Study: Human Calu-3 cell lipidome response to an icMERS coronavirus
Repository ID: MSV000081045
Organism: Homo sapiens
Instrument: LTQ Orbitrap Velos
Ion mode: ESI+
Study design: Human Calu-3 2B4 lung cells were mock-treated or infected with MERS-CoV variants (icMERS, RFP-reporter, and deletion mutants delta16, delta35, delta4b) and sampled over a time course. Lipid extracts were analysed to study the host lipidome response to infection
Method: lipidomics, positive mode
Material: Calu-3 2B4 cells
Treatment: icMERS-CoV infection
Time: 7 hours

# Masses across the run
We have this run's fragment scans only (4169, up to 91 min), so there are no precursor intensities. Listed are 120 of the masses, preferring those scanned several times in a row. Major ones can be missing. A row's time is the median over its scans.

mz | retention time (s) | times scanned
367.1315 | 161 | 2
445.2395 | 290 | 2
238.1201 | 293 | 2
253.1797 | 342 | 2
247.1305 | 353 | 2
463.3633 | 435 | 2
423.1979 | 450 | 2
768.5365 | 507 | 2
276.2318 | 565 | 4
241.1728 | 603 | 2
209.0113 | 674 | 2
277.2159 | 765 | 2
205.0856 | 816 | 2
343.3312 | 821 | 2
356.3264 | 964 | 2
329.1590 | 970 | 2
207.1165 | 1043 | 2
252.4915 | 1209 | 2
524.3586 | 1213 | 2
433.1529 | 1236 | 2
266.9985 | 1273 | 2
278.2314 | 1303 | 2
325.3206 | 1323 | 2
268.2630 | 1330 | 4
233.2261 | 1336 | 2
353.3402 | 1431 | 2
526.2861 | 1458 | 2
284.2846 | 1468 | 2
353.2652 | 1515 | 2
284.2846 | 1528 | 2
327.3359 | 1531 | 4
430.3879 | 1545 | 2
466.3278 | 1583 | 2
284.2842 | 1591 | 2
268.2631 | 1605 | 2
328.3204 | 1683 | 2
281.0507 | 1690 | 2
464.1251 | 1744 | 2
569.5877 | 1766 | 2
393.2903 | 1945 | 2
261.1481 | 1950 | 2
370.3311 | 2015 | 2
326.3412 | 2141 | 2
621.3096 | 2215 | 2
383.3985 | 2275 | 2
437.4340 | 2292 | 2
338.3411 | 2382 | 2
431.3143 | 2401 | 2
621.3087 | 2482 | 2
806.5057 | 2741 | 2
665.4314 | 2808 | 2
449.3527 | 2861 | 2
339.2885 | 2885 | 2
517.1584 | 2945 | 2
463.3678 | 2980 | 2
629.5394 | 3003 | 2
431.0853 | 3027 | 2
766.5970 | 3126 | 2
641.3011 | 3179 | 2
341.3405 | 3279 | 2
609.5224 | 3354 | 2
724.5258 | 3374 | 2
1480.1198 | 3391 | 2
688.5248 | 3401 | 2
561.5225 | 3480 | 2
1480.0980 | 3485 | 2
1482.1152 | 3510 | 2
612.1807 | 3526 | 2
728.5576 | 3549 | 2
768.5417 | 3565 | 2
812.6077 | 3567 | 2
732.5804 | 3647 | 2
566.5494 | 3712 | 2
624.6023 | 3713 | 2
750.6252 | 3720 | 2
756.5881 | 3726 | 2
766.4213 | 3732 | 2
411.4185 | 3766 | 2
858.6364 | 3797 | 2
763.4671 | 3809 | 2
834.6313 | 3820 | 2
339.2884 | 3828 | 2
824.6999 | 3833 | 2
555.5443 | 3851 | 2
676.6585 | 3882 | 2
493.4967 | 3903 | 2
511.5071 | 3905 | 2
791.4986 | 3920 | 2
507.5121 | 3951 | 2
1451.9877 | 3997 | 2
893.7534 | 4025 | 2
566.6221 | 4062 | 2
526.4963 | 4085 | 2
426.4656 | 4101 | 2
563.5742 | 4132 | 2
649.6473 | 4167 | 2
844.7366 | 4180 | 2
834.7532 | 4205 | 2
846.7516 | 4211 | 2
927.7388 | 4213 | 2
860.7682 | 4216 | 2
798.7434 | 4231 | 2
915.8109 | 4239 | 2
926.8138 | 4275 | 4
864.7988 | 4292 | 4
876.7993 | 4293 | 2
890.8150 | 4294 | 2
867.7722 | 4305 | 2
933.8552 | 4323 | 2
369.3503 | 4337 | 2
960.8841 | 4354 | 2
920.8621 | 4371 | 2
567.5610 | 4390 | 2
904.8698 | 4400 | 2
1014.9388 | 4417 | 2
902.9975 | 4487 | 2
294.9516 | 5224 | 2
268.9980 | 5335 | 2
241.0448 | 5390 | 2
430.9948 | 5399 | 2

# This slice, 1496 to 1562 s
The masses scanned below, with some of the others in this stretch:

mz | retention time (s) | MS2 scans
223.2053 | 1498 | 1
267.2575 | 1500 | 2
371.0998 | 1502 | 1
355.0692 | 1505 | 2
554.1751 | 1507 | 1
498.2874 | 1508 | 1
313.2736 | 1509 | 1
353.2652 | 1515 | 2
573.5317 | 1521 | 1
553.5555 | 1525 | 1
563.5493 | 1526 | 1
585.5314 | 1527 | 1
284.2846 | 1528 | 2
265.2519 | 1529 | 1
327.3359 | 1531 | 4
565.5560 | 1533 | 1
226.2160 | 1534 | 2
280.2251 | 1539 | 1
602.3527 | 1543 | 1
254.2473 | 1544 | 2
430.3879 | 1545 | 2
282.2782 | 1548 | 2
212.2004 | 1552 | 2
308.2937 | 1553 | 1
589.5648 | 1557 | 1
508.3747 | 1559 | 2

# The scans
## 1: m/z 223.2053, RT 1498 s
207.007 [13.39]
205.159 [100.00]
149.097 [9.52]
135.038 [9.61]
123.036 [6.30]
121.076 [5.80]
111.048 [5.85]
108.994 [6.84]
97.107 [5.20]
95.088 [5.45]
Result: Tentative composition C15H27O+. Some main peaks are unassigned, so the spectrum may be mixed.

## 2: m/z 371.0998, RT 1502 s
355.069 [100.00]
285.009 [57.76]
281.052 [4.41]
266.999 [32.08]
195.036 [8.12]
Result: Reads as siloxane background ion. (p = 0.95)

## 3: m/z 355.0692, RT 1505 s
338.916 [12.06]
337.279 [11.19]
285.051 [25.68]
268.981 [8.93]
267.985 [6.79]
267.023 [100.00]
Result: Reads as siloxane background ion. This scan alone may not settle the call. (p = 0.93)

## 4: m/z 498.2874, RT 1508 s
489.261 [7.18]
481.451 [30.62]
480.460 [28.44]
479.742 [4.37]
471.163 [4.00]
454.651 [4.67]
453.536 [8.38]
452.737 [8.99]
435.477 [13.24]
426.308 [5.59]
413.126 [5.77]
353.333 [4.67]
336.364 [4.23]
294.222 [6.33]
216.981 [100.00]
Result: Tentatively Taurocholic acid, CC(CCC(=O)NCCS(=O)(=O)O)C1CCC2C3C(O)CC4CC(O)CCC4(C)C3CC(O)C12C or a related isomer (C26H45NO7S, [M+H-H2O]+). (p = 0.54).
Peak formulas, by exact mass: 216.981 C7H5O6S+

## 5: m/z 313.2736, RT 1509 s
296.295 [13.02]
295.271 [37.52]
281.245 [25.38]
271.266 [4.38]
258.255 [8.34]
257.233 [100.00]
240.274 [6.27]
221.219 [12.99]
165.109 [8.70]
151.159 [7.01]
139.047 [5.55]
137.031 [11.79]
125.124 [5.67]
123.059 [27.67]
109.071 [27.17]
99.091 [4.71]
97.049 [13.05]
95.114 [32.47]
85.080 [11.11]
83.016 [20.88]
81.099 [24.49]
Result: Tentative composition C19H37O3+. This scan alone may not settle the call.

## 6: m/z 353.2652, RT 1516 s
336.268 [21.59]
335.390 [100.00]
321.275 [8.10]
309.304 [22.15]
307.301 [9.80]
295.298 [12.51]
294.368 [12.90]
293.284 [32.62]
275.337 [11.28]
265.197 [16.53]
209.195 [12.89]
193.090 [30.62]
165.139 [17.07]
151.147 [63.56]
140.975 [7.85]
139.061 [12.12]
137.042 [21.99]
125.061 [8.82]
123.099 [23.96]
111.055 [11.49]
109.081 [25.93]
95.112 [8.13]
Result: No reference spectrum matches. No confident formula. Fragments with one fitting formula: 151.147 C11H19+, 111.055 C5H7N2O+.

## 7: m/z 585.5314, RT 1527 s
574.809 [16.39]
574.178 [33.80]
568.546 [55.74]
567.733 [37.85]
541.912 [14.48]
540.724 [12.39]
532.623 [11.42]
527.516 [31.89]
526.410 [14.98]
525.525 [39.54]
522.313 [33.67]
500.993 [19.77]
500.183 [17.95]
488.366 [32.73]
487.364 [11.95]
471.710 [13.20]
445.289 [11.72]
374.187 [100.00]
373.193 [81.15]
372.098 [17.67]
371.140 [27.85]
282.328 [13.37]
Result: The ion is C36H70N2NaO2+. Another ion of the same compound would help confirm this. Some main peaks are unassigned, so the spectrum may be mixed.

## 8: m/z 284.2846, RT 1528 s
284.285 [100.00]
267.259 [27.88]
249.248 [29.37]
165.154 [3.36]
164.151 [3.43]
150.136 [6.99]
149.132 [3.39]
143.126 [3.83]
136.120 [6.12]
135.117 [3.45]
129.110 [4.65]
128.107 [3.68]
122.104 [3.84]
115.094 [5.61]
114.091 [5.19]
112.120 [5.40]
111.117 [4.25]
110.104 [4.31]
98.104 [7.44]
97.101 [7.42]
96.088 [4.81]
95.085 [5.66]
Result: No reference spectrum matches. No confident formula. Precursor loses NH3 to 267.259, H2O + NH3 to 249.248.

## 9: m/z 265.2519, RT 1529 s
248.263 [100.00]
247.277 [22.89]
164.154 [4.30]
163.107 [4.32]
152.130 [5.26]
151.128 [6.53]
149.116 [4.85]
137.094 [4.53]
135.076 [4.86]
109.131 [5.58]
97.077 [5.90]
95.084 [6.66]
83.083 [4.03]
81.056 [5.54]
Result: The ion is C18H33O+. This scan alone may not settle the call.

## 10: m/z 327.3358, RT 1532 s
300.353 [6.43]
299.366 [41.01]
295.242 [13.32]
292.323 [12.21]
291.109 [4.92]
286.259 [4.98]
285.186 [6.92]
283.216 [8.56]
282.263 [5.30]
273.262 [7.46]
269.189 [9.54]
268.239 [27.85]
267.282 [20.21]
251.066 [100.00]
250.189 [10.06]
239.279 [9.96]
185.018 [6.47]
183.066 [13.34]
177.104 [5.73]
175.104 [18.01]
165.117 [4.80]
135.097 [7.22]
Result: The ion is C20H43N2O+. This scan alone may not settle the call.

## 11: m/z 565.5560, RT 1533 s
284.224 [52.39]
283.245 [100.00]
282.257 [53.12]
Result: Tentative composition C36H71N2O2+. The selected precursor is its M+2 isotope peak.

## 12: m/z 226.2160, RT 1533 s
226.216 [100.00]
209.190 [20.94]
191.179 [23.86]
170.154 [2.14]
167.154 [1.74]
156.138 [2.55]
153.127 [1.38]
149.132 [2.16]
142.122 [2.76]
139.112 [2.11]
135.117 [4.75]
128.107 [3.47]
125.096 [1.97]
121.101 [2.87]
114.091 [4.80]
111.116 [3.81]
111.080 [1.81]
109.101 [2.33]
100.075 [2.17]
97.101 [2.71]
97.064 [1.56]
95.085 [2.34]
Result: The ion is C14H28NO+. (p = 0.92). Class: Fatty Acyls.
Peak formulas, by exact mass: 95.085 C7H11+; 97.064 C6H9O+; 97.101 C7H13+; 100.075 C5H10NO+; 109.101 C8H13+; 111.080 C7H11O+; 111.116 C8H15+; 114.091 C6H12NO+; 121.101 C9H13+; 125.096 C8H13O+; 128.107 C7H14NO+ loss of C7H14; 139.112 C9H15O+ loss of C5H13N; 142.122 C8H16NO+ loss of C6H12; 149.132 C11H17+; 153.127 C10H17O+ loss of C4H11N; 156.138 C9H18NO+ loss of C5H10; 170.154 C10H20NO+ loss of C4H8; 191.179 C14H23+ loss of H2O + NH3; 209.190 C14H25O+ loss of NH3; 226.216 C14H28NO+ (precursor)

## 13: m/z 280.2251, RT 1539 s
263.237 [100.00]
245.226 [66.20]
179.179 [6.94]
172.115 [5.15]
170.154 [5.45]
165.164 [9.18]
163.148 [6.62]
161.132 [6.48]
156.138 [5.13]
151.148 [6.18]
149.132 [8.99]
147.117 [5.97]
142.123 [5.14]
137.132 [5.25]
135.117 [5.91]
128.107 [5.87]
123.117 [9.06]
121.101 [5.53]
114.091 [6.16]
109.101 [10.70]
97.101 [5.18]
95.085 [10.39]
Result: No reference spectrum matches. No confident formula. Fragments with one fitting formula: 170.154 C10H20NO+, 165.164 C12H21+, 163.148 C12H19+, 161.132 C12H17+, 151.148 C11H19+, 149.132 C11H17+, 147.117 C11H15+, 142.123 C8H16NO+, 137.132 C10H17+, 135.117 C10H15+, 128.107 C7H14NO+, 123.117 C9H15+, 121.101 C9H13+, 109.101 C8H13+, 97.101 C7H13+, 95.085 C7H11+.

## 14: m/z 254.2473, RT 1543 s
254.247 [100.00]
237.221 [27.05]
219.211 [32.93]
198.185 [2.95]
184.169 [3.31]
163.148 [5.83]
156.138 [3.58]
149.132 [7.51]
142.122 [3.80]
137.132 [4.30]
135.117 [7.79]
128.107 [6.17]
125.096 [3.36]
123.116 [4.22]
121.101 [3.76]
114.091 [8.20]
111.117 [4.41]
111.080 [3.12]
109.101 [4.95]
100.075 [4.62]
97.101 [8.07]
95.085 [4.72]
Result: Ion C16H32NO+, likely [M+H]+ of C16H31NO; structure open. (p = 0.91). Class: Fatty Acyls.
Peak formulas, by exact mass: 95.085 C7H11+; 97.101 C7H13+; 100.075 C5H10NO+; 109.101 C8H13+; 111.080 C7H11O+; 111.117 C8H15+; 114.091 C6H12NO+; 121.101 C9H13+; 123.116 C9H15+; 125.096 C8H13O+; 128.107 C7H14NO+; 135.117 C10H15+; 137.132 C10H17+; 142.122 C8H16NO+; 156.138 C9H18NO+ loss of C7H14; 184.169 C11H22NO+ loss of C5H10; 198.185 C12H24NO+ loss of C4H8; 219.211 C16H27+ loss of H2O + NH3; 237.221 C16H29O+ loss of NH3; 254.247 C16H32NO+ (precursor)

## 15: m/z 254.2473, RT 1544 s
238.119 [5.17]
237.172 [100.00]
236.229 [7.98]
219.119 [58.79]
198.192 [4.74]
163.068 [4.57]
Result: The ion is C16H32NO+. This scan alone may not settle the call. Some main peaks are unassigned, so the spectrum may be mixed.

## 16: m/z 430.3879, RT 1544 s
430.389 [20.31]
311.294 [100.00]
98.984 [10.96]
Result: The ion is C25H52NO4+. (p = 0.91).
Peak formulas, by exact mass: 311.294 C20H39O2+; 430.389 C25H52NO4+ (precursor)

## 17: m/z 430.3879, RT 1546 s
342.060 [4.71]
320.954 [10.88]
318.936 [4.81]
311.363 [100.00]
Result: Tentative composition C25H52NO4+. This scan alone may not settle the call. Some main peaks are unassigned, so the spectrum may be mixed.

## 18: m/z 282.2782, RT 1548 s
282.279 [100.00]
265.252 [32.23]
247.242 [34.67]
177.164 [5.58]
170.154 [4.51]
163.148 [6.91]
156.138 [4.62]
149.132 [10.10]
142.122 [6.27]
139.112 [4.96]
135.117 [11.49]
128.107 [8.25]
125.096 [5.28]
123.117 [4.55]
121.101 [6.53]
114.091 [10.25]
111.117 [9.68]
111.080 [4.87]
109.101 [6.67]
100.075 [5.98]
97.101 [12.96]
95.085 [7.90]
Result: Lipid FA 18:1 amide (C18H35NO, [M+H]+), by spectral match. Belongs to fatty acid amide.
Peak formulas, by exact mass: 95.085 C7H11+; 97.101 C7H13+; 100.075 C5H10NO+; 109.101 C8H13+; 111.080 C7H11O+; 111.117 C8H15+; 114.091 C6H12NO+; 121.101 C9H13+; 123.117 C9H15+; 125.096 C8H13O+; 128.107 C7H14NO+; 135.117 C10H15+; 139.112 C9H15O+; 142.122 C8H16NO+; 149.132 C11H17+; 156.138 C9H18NO+; 170.154 C10H20NO+; 247.242 C18H31+ loss of H2O + NH3; 265.252 C18H33O+ loss of NH3; 282.279 C18H36NO+ (precursor)

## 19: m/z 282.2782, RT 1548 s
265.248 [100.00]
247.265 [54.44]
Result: Tentative composition C18H36NO+.

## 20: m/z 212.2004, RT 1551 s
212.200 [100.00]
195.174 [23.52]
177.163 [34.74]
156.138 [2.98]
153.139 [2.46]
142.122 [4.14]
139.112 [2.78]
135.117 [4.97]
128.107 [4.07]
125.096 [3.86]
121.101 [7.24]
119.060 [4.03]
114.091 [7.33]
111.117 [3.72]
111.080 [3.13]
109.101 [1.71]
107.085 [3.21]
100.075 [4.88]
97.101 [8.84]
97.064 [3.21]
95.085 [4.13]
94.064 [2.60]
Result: The ion is C13H26NO+. (p = 0.99).
Peak formulas, by exact mass: 94.064 C6H8N+; 95.085 C7H11+; 97.064 C6H9O+; 97.101 C7H13+; 100.075 C5H10NO+; 107.085 C8H11+; 109.101 C8H13+; 111.080 C7H11O+; 111.117 C8H15+; 114.091 C6H12NO+ loss of C7H14; 125.096 C8H13O+ loss of C5H13N; 128.107 C7H14NO+ loss of C6H12; 135.117 C10H15+; 139.112 C9H15O+ loss of C4H11N; 142.122 C8H16NO+ loss of C5H10; 156.138 C9H18NO+ loss of C4H8; 177.163 C13H21+ loss of H2O + NH3; 195.174 C13H23O+ loss of NH3; 212.200 C13H26NO+ (precursor)

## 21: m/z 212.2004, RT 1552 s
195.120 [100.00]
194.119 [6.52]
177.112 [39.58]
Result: Tentative composition C13H26NO+. Some main peaks are unassigned, so the spectrum may be mixed.

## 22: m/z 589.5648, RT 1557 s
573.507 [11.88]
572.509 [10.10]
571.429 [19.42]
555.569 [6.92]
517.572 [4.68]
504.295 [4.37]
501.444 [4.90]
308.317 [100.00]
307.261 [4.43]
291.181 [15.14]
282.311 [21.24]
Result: Tentatively Ethylene dioleamide, CCCCCCCCC=CCCCCCCCC(=O)NCCNC(=O)CCCCCCCC=CCCCCCCCC or a related isomer (C38H72N2O2, [M+H]+). This scan alone may not settle the call. (p = 0.69).
Peak formulas, by exact mass: 307.261 C20H35O2+; 517.572 C37H73+ loss of CN2O2
Candidates for C38H72N2O2 [M+H]+, with the chance of each: Ethylene dioleamide, CCCCCCCCC=CCCCCCCCC(=O)NCCNC(=O)CCCCCCCC=CCCCCCCCC (0.14); something else (0.86)

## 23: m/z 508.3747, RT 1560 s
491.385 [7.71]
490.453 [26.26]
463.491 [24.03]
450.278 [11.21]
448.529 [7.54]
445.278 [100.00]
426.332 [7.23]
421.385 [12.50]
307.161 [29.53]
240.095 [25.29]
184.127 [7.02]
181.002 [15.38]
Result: Tentative composition C26H55NO6P+.

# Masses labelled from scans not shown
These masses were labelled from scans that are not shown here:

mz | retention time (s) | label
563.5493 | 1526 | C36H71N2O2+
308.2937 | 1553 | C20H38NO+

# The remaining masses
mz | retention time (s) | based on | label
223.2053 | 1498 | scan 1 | tentatively C15H27O+ (the spectrum may be mixed)
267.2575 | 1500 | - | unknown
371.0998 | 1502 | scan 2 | probably a siloxane background ion
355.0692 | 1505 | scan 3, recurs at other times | probably a siloxane background ion (perhaps background, or a peak's tail)
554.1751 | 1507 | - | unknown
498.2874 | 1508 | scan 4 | tentatively Taurocholic acid or an isomer, C26H45NO7S [M+H-H2O]+
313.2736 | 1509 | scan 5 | tentatively C19H37O3+
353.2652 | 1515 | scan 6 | unknown
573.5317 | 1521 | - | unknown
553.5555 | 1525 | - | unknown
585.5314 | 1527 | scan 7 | probably C36H70N2NaO2+ (the spectrum may be mixed)
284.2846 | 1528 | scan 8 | unknown
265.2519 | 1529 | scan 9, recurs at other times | probably C18H33O+ (perhaps background, or a peak's tail)
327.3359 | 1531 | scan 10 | probably C20H43N2O+
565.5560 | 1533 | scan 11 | perhaps an isotope peak of C36H71N2O2+
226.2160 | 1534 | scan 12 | C14H28NO+
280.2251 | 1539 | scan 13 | unknown
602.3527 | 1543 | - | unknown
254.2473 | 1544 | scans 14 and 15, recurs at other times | probably C16H31NO [M+H]+ (perhaps background, or a peak's tail)
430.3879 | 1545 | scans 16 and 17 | C25H52NO4+
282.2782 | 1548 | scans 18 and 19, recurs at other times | putatively FA 18:1 amide, C18H35NO [M+H]+, usually a lab contaminant (perhaps background, or a peak's tail)
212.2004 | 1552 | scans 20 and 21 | C13H26NO+
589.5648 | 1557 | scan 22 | tentatively Ethylene dioleamide or an isomer, C38H72N2O2 [M+H]+, usually a lab contaminant
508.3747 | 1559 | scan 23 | tentatively C26H55NO6P+